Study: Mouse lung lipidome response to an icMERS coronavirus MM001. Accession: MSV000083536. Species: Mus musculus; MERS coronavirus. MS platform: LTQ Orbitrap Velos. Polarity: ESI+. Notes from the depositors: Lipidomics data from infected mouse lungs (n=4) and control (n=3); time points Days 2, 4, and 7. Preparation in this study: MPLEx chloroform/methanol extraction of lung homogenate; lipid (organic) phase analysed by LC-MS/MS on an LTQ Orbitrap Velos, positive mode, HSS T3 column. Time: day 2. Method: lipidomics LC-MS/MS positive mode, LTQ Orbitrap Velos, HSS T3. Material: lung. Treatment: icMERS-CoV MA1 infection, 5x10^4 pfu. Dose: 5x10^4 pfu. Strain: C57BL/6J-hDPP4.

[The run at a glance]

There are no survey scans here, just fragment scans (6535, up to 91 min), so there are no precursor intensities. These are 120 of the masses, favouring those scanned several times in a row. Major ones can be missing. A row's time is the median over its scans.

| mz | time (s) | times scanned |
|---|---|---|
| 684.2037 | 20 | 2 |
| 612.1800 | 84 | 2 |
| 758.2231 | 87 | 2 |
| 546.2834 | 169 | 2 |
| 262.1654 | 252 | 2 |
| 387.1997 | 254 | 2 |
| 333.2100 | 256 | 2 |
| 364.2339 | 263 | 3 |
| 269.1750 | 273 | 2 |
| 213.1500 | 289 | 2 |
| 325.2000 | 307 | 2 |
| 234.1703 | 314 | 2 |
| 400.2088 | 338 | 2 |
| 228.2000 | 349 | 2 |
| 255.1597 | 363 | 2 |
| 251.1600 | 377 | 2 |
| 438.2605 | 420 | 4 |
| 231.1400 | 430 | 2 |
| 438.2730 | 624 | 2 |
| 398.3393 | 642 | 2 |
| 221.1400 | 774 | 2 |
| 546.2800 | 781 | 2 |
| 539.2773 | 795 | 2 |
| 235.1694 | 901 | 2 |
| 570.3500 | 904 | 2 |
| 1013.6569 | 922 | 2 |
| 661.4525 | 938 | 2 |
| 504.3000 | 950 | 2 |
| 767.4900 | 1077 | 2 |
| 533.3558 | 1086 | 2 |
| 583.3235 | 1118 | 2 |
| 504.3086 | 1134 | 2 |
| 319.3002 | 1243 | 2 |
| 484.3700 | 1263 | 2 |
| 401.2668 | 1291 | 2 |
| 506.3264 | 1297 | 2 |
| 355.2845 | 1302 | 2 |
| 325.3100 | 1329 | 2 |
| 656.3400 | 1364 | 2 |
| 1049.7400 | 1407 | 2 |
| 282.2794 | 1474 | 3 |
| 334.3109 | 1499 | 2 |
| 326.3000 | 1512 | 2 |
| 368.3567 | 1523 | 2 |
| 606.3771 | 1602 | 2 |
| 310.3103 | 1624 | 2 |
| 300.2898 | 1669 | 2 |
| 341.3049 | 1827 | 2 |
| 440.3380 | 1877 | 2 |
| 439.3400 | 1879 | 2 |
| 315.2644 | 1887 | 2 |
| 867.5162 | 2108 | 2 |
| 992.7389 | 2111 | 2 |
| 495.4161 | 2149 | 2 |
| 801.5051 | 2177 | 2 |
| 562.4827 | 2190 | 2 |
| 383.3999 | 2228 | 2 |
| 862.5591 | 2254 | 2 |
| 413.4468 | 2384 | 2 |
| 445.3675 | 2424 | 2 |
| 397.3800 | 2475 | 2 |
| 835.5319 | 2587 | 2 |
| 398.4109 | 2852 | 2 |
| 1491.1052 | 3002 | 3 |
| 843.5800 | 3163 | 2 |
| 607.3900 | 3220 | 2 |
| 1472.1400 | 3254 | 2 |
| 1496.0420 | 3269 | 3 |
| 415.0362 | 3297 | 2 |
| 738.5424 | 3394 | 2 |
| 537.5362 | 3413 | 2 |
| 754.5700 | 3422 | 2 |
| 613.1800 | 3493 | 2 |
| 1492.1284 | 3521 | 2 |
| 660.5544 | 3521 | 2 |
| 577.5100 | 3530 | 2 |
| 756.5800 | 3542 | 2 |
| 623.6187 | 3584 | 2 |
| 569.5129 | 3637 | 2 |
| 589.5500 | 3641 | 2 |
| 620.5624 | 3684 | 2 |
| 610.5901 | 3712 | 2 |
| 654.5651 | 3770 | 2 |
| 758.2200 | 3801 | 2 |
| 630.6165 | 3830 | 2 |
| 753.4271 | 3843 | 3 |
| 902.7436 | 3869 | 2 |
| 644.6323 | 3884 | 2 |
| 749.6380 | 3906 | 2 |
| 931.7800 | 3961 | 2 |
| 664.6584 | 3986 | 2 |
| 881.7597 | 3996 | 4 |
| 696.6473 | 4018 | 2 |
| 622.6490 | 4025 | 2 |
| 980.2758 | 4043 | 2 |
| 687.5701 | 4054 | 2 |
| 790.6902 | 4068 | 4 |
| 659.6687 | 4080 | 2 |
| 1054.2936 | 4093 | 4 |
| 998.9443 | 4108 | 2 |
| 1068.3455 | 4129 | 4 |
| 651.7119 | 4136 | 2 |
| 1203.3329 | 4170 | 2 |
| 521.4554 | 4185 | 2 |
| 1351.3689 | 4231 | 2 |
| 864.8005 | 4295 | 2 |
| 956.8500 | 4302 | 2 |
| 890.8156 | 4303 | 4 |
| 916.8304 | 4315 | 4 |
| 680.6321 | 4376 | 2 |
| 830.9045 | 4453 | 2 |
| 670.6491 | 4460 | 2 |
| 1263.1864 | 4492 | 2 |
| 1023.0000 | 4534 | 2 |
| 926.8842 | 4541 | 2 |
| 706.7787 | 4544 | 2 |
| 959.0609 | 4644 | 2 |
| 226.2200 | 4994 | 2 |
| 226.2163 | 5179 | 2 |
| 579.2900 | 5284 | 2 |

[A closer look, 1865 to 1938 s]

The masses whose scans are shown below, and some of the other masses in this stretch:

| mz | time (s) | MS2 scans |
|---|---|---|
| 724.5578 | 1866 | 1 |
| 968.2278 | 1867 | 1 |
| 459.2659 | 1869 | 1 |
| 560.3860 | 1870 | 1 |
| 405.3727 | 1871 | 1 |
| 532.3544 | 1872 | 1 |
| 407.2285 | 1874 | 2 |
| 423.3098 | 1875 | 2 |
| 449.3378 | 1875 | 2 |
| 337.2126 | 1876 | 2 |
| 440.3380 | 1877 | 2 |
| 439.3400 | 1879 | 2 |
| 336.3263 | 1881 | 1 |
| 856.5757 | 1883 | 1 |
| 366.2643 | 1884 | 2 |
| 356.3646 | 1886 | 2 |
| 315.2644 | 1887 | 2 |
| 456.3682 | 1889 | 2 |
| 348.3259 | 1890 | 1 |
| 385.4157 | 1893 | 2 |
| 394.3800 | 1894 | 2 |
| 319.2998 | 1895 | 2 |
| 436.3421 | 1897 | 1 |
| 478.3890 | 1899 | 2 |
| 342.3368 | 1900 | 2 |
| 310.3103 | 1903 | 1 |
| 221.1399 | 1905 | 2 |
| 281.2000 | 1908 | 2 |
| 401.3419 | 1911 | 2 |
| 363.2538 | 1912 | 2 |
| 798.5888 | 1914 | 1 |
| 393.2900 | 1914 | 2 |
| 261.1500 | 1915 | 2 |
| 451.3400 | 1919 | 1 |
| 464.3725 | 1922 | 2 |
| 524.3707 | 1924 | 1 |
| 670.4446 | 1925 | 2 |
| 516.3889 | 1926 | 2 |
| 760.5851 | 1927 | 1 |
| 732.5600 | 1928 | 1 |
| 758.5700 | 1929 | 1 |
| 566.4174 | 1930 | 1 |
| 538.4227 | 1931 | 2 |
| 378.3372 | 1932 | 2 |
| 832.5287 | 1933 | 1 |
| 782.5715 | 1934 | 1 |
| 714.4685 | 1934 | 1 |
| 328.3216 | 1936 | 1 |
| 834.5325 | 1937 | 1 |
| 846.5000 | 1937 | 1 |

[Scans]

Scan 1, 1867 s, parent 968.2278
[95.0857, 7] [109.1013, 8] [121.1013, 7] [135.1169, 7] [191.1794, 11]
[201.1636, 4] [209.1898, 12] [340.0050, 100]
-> By mass alone: 135.1169 C10H15+, 121.1013 C9H13+, 109.1013 C8H13+, 95.0857 C7H11+. No formula scored well. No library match.

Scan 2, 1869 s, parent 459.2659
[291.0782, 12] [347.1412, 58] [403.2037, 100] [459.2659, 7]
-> Tentative composition C27H40O4P+. Confidence 0.54.
Peaks: m/z 291.0782 C15H16O4P+ loss of C12H24; m/z 347.1412 C19H24O4P+ loss of C8H16; m/z 403.2037 C23H32O4P+ loss of C4H8; m/z 459.2659 C27H40O4P+ precursor

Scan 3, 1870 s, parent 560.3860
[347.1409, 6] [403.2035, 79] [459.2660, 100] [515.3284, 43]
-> Neutral losses: C2H7N to 515.3284. Ranked ion formulas (unconfirmed): C33H55NO4P+, score 0.56. The first would be C33H54NO4P as [M+H]+. If C33H55NO4P+: fragments: 515.3284 C31H48O4P+, 459.2660 C27H40O4P+, 403.2035 C23H32O4P+, 347.1409 C19H24O4P+. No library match.

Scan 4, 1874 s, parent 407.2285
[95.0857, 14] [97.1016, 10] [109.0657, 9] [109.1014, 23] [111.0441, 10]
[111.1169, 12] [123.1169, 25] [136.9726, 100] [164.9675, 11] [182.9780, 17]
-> By mass alone: 123.1169 C9H15+, 111.1169 C8H15+, 109.1014 C8H13+, 109.0657 C7H9O+, 97.1016 C7H13+, 95.0857 C7H11+. No formula scored well. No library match.

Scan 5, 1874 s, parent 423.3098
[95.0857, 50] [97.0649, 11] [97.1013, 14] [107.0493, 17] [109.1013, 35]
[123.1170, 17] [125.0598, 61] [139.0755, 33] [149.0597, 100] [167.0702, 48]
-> Tentative composition C25H43O5+. Confidence 0.70.
Peaks: m/z 95.0857 C7H11+; m/z 97.0649 C6H9O+; m/z 97.1013 C7H13+; m/z 107.0493 C7H7O+; m/z 109.1013 C8H13+; m/z 123.1170 C9H15+; m/z 125.0598 C7H9O2+; m/z 139.0755 C8H11O2+; m/z 149.0597 C9H9O2+; m/z 167.0702 C9H11O3+

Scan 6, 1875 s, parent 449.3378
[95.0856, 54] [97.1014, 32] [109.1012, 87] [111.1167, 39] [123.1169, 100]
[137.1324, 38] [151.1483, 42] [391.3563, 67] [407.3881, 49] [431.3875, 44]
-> By mass alone: 151.1483 C11H19+, 137.1324 C10H17+, 123.1169 C9H15+, 111.1167 C8H15+, 109.1012 C8H13+, 97.1014 C7H13+, 95.0856 C7H11+. No formula scored well. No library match.

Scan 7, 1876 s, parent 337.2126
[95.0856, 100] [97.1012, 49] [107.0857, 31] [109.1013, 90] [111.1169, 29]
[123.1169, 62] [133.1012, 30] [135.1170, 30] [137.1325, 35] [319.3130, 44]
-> By mass alone: 137.1325 C10H17+, 135.1170 C10H15+, 133.1012 C10H13+, 123.1169 C9H15+, 111.1169 C8H15+, 109.1013 C8H13+, 107.0857 C8H11+, 97.1012 C7H13+, 95.0856 C7H11+. Ranked ion formulas (unconfirmed): C18H29N2O4+, score 0.14. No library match.

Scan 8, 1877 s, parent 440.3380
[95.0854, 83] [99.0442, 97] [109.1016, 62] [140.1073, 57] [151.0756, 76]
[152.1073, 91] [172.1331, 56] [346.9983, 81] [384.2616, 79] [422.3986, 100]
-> By mass alone: 109.1016 C8H13+, 95.0854 C7H11+. No formula scored well. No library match.

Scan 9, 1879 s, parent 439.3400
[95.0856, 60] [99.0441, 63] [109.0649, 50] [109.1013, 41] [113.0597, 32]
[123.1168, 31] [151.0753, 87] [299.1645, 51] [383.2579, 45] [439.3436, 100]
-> By mass alone: 123.1168 C9H15+, 109.1013 C8H13+, 95.0856 C7H11+. Ranked ion formulas (unconfirmed): C26H47O5+, score 0.21. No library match.

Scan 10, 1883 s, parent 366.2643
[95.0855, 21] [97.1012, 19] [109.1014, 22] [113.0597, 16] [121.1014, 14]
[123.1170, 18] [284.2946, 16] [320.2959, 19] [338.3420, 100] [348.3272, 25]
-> By mass alone: 123.1170 C9H15+, 121.1014 C9H13+, 109.1014 C8H13+, 97.1012 C7H13+, 95.0855 C7H11+. No formula scored well. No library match.

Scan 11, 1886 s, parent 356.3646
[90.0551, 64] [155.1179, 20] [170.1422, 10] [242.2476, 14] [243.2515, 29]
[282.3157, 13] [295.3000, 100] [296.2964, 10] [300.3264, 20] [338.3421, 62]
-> By mass alone: 90.0551 C3H8NO2+. No formula scored well. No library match.

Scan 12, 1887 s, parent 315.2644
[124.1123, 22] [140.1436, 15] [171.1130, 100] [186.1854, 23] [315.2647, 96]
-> Ranked ion formulas (unconfirmed): C17H35N2O3+, score 0.68. The first would be C17H34N2O3 as [M+H]+. If C17H35N2O3+: assigned product ions: 186.1854 C11H24NO+, 171.1130 C8H15N2O2+, 140.1436 C9H18N+, 124.1123 C8H14N+. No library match.

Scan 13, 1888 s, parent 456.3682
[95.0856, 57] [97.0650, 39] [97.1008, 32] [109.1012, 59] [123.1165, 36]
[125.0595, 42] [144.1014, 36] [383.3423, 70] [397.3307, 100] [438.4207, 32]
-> Tentative composition C26H50NO5+. Confidence 0.82.
Peaks: m/z 95.0856 C7H11+; m/z 97.0650 C6H9O+; m/z 97.1008 C7H13+; m/z 109.1012 C8H13+; m/z 123.1165 C9H15+; m/z 125.0595 C7H9O2+; m/z 144.1014 C7H14NO2+; m/z 397.3307 C24H45O4+ loss of C2H5NO

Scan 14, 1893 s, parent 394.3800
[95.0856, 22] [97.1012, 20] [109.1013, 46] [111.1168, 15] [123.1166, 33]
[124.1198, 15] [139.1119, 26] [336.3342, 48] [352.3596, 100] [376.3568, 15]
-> By mass alone: 123.1166 C9H15+, 111.1168 C8H15+, 109.1013 C8H13+, 97.1012 C7H13+, 95.0856 C7H11+. No formula scored well. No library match.

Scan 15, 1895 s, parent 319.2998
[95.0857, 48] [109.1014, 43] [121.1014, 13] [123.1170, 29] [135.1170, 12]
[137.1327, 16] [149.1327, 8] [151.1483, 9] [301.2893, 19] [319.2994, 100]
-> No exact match. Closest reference: FA 18:2 ([M+H-H2O]+ 263.2369), shifted by +56.0626 (+C4H8). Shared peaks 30, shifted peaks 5. That gives C22H39O+. Most simply C4H8 more (longer chain), position undetermined.
Peaks: m/z 95.0857 C7H11+; m/z 109.1014 C8H13+; m/z 121.1014 C9H13+ loss of C13H26O; m/z 123.1170 C9H15+ loss of C13H24O; m/z 135.1170 C10H15+ loss of C12H24O; m/z 137.1327 C10H17+ loss of C12H22O; m/z 149.1327 C11H17+ loss of C11H22O; m/z 151.1483 C11H19+ loss of C11H20O; m/z 301.2893 C22H37+ loss of H2O; m/z 319.2994 C22H39O+ precursor

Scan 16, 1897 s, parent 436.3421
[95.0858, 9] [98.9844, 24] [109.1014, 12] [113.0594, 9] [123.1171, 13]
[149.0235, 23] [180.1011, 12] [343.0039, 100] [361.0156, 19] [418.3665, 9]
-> Tentative composition C26H46NO4+. The call may need more than this one scan. Some main peaks are unassigned, so the spectrum may be mixed.

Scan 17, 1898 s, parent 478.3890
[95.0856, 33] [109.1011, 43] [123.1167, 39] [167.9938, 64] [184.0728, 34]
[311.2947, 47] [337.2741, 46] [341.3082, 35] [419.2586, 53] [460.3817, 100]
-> Neutral losses: H2O to 460.3817. By mass alone: 123.1167 C9H15+, 109.1011 C8H13+, 95.0856 C7H11+. No formula scored well. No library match.

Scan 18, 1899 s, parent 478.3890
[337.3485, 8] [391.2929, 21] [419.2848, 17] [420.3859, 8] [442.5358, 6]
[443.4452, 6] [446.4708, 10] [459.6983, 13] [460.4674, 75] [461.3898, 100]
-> Tentative composition C29H52NO4+.

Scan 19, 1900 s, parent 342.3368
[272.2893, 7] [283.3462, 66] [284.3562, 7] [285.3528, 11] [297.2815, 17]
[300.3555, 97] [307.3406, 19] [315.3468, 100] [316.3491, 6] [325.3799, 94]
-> Composition C21H44NO2+; not identified further. A better scan would help confirm this. Some main peaks are unassigned, so the spectrum may be mixed.

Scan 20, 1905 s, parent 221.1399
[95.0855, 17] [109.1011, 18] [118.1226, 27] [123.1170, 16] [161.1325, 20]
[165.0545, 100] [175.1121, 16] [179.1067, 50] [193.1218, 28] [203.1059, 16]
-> By mass alone: 161.1325 C12H17+, 118.1226 C6H16NO+. No formula scored well. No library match.

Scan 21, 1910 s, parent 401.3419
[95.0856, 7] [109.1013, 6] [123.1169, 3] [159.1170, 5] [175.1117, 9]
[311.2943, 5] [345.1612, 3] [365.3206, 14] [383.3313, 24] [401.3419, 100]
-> Likely formula C27H44O2 ([M+H]+, ion C27H45O2+). Confidence 0.88. Likely class: Steroids and steroid derivatives.
Peaks: m/z 95.0856 C7H11+; m/z 109.1013 C8H13+; m/z 123.1169 C9H15+; m/z 159.1170 C12H15+; m/z 175.1117 C12H15O+; m/z 311.2943 C20H39O2+ loss of C7H6; m/z 365.3206 C27H41+ loss of 2 H2O; m/z 383.3313 C27H43O+ loss of H2O; m/z 401.3419 C27H45O2+ precursor
Structure candidates for C27H44O2 [M+H]+, most likely first: CC(C)CCCC(C)C1CCC2C3CC(O)C4=CC(=O)CCC4(C)C3CCC12C 0.15; CC(C)CCCC(C)C1CCC2C3CCC45OC4C(=O)CCC5(C)C3CCC12C 0.08; CC(C)CCCC(C)C1CCC2C3C(O)CC4=CCC(=O)CC4(C)C3CCC12C 0.07; something else 0.70

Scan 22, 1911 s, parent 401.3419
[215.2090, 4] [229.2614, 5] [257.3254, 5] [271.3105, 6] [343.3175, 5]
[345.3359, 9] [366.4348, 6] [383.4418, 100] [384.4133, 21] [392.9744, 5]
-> Composition C27H45O2+; not identified further. A better scan would help confirm this. Some main peaks are unassigned, so the spectrum may be mixed.

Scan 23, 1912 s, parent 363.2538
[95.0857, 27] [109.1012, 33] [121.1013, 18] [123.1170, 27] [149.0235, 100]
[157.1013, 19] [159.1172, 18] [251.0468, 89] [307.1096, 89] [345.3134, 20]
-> By mass alone: 159.1172 C12H15+, 157.1013 C12H13+, 123.1170 C9H15+, 121.1013 C9H13+, 109.1012 C8H13+, 95.0857 C7H11+. No formula scored well. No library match.

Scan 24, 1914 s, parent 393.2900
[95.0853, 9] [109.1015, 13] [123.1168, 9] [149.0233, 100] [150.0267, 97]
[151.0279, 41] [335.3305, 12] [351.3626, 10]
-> By mass alone: 123.1168 C9H15+, 109.1015 C8H13+. No formula scored well. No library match.

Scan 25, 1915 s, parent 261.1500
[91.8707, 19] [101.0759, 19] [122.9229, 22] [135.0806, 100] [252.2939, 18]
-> Tentative composition C16H21O3+. A better scan would help confirm this. Confidence 0.76.
Peaks: m/z 135.0806 C9H11O+ loss of C7H10O2

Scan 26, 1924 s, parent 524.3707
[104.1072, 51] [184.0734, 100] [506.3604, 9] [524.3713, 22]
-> lysophosphatidylcholine; LPC 18:0; C26H54NO7P; [M+H]+.
Peaks: m/z 104.1072 C5H14NO+; m/z 184.0734 C5H15NO4P+; m/z 506.3604 C26H53NO6P+ loss of H2O; m/z 524.3713 C26H55NO7P+ precursor

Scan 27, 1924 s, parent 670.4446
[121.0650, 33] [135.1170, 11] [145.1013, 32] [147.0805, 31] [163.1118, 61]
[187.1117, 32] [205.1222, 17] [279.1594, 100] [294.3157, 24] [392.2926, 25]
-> Tentative composition C36H65NO8P+. Confidence 0.53.
Peaks: m/z 121.0650 C8H9O+; m/z 135.1170 C10H15+; m/z 145.1013 C11H13+; m/z 147.0805 C10H11O+; m/z 163.1118 C11H15O+; m/z 187.1117 C13H15O+; m/z 205.1222 C13H17O2+; m/z 279.1594 C16H23O4+; m/z 294.3157 C20H40N+; m/z 392.2926 C20H43NO4P+

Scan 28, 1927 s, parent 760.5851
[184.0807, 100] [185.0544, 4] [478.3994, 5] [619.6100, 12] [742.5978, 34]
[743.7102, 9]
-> Tentative composition C42H83NO8P+.

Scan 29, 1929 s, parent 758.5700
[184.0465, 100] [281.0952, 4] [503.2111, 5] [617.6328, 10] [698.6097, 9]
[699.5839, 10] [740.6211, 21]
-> Tentative composition C42H81NO8P+.

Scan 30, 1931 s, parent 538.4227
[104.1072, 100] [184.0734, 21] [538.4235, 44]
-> Composition C28H61NO6P+; not identified further. Confidence 1.00.
Peaks: m/z 104.1072 C5H14NO+; m/z 184.0734 C5H15NO4P+; m/z 538.4235 C28H61NO6P+ precursor

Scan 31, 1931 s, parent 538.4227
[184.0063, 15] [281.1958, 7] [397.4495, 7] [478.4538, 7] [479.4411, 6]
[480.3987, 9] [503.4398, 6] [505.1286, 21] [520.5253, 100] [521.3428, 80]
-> Composition C28H61NO6P+; not identified further. A better scan would help confirm this.

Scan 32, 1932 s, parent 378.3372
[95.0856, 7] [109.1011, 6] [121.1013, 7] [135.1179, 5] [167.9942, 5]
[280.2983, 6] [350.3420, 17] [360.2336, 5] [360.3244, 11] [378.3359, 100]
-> Composition C24H44NO2+; not identified further. Confidence 0.98.
Peaks: m/z 95.0856 C7H11+; m/z 109.1011 C8H13+; m/z 121.1013 C9H13+; m/z 135.1179 C10H15+; m/z 280.2983 C19H38N+ loss of C5H6O2; m/z 350.3420 C23H44NO+ loss of CO; m/z 360.3244 C24H42NO+ loss of H2O; m/z 378.3359 C24H44NO2+ precursor

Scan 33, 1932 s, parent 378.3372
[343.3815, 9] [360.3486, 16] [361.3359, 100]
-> Ranked ion formulas (unconfirmed): C24H44NO2+, score 0.10. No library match.

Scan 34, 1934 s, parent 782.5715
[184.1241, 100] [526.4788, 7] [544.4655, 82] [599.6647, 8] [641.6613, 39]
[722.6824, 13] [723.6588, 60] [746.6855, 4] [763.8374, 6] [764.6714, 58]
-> Tentatively the lipid PC 36:4 (C44H80NO8P, [M+H]+). Confidence 0.56.

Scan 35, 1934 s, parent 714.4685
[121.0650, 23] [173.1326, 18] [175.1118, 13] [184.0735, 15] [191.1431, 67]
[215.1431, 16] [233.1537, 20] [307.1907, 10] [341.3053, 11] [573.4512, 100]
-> Tentative composition C38H69NO9P+. Confidence 0.70.
Peaks: m/z 121.0650 C8H9O+; m/z 173.1326 C13H17+; m/z 175.1118 C12H15O+; m/z 184.0735 C5H15NO4P+; m/z 191.1431 C13H19O+; m/z 215.1431 C15H19O+; m/z 233.1537 C15H21O2+; m/z 307.1907 C18H27O4+; m/z 341.3053 C21H41O3+; m/z 573.4512 C36H61O5+ loss of C2H8NO4P

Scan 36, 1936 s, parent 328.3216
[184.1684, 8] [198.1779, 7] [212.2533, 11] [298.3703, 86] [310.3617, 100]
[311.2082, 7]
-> Tentative composition C20H42NO2+.

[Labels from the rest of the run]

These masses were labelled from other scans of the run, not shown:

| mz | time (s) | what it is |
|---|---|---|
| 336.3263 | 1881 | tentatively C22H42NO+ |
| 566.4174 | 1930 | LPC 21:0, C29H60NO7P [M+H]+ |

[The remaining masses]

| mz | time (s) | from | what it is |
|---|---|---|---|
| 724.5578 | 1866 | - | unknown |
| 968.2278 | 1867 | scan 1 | unknown |
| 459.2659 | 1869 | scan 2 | tentatively C27H40O4P+ |
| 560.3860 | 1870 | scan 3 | unknown |
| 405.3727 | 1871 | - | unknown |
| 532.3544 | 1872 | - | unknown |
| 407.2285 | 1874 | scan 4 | unknown |
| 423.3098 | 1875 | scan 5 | tentatively C25H43O5+ |
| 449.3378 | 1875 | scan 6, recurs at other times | unknown (perhaps background, or a peak's tail) |
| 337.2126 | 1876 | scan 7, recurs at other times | unknown (perhaps background, or a peak's tail) |
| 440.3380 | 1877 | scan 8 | unknown |
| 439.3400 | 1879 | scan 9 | unknown |
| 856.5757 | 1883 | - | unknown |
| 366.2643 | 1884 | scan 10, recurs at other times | unknown (perhaps background, or a peak's tail) |
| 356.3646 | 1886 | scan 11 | unknown |
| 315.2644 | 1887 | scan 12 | unknown |
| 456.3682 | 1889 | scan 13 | tentatively C26H50NO5+ |
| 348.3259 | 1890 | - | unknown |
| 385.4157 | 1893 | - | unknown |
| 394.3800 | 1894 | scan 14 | unknown |
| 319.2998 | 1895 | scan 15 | C22H39O+ |
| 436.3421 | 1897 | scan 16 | tentatively C26H46NO4+ (the spectrum may be mixed) |
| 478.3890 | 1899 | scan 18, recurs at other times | tentatively C29H52NO4+ (perhaps background, or a peak's tail) |
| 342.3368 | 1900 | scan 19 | probably C21H44NO2+ (the spectrum may be mixed) |
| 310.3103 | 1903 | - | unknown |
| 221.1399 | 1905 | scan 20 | unknown |
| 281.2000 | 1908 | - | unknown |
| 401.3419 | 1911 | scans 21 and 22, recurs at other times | probably C27H44O2 [M+H]+ (perhaps background, or a peak's tail) |
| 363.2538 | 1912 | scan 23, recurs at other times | unknown (perhaps background, or a peak's tail) |
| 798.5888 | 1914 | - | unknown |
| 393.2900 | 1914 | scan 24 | unknown |
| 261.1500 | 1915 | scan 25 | tentatively C16H21O3+ |
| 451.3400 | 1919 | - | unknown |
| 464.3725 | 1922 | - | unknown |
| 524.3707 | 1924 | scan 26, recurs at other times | LPC 18:0, C26H54NO7P [M+H]+ (perhaps background, or a peak's tail) |
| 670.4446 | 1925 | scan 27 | tentatively C36H65NO8P+ |
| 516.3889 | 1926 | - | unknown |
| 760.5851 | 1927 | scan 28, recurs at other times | tentatively C42H83NO8P+ (perhaps background, or a peak's tail) |
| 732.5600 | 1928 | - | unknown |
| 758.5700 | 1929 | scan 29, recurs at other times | tentatively C42H81NO8P+ (perhaps background, or a peak's tail) |
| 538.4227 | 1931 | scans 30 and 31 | C28H61NO6P+ |
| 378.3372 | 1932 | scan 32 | C24H44NO2+ |
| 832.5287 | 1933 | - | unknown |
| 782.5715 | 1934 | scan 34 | tentatively PC 36:4, C44H80NO8P [M+H]+ |
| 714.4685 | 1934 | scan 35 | tentatively C38H69NO9P+ |
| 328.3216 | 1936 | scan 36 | tentatively C20H42NO2+ |
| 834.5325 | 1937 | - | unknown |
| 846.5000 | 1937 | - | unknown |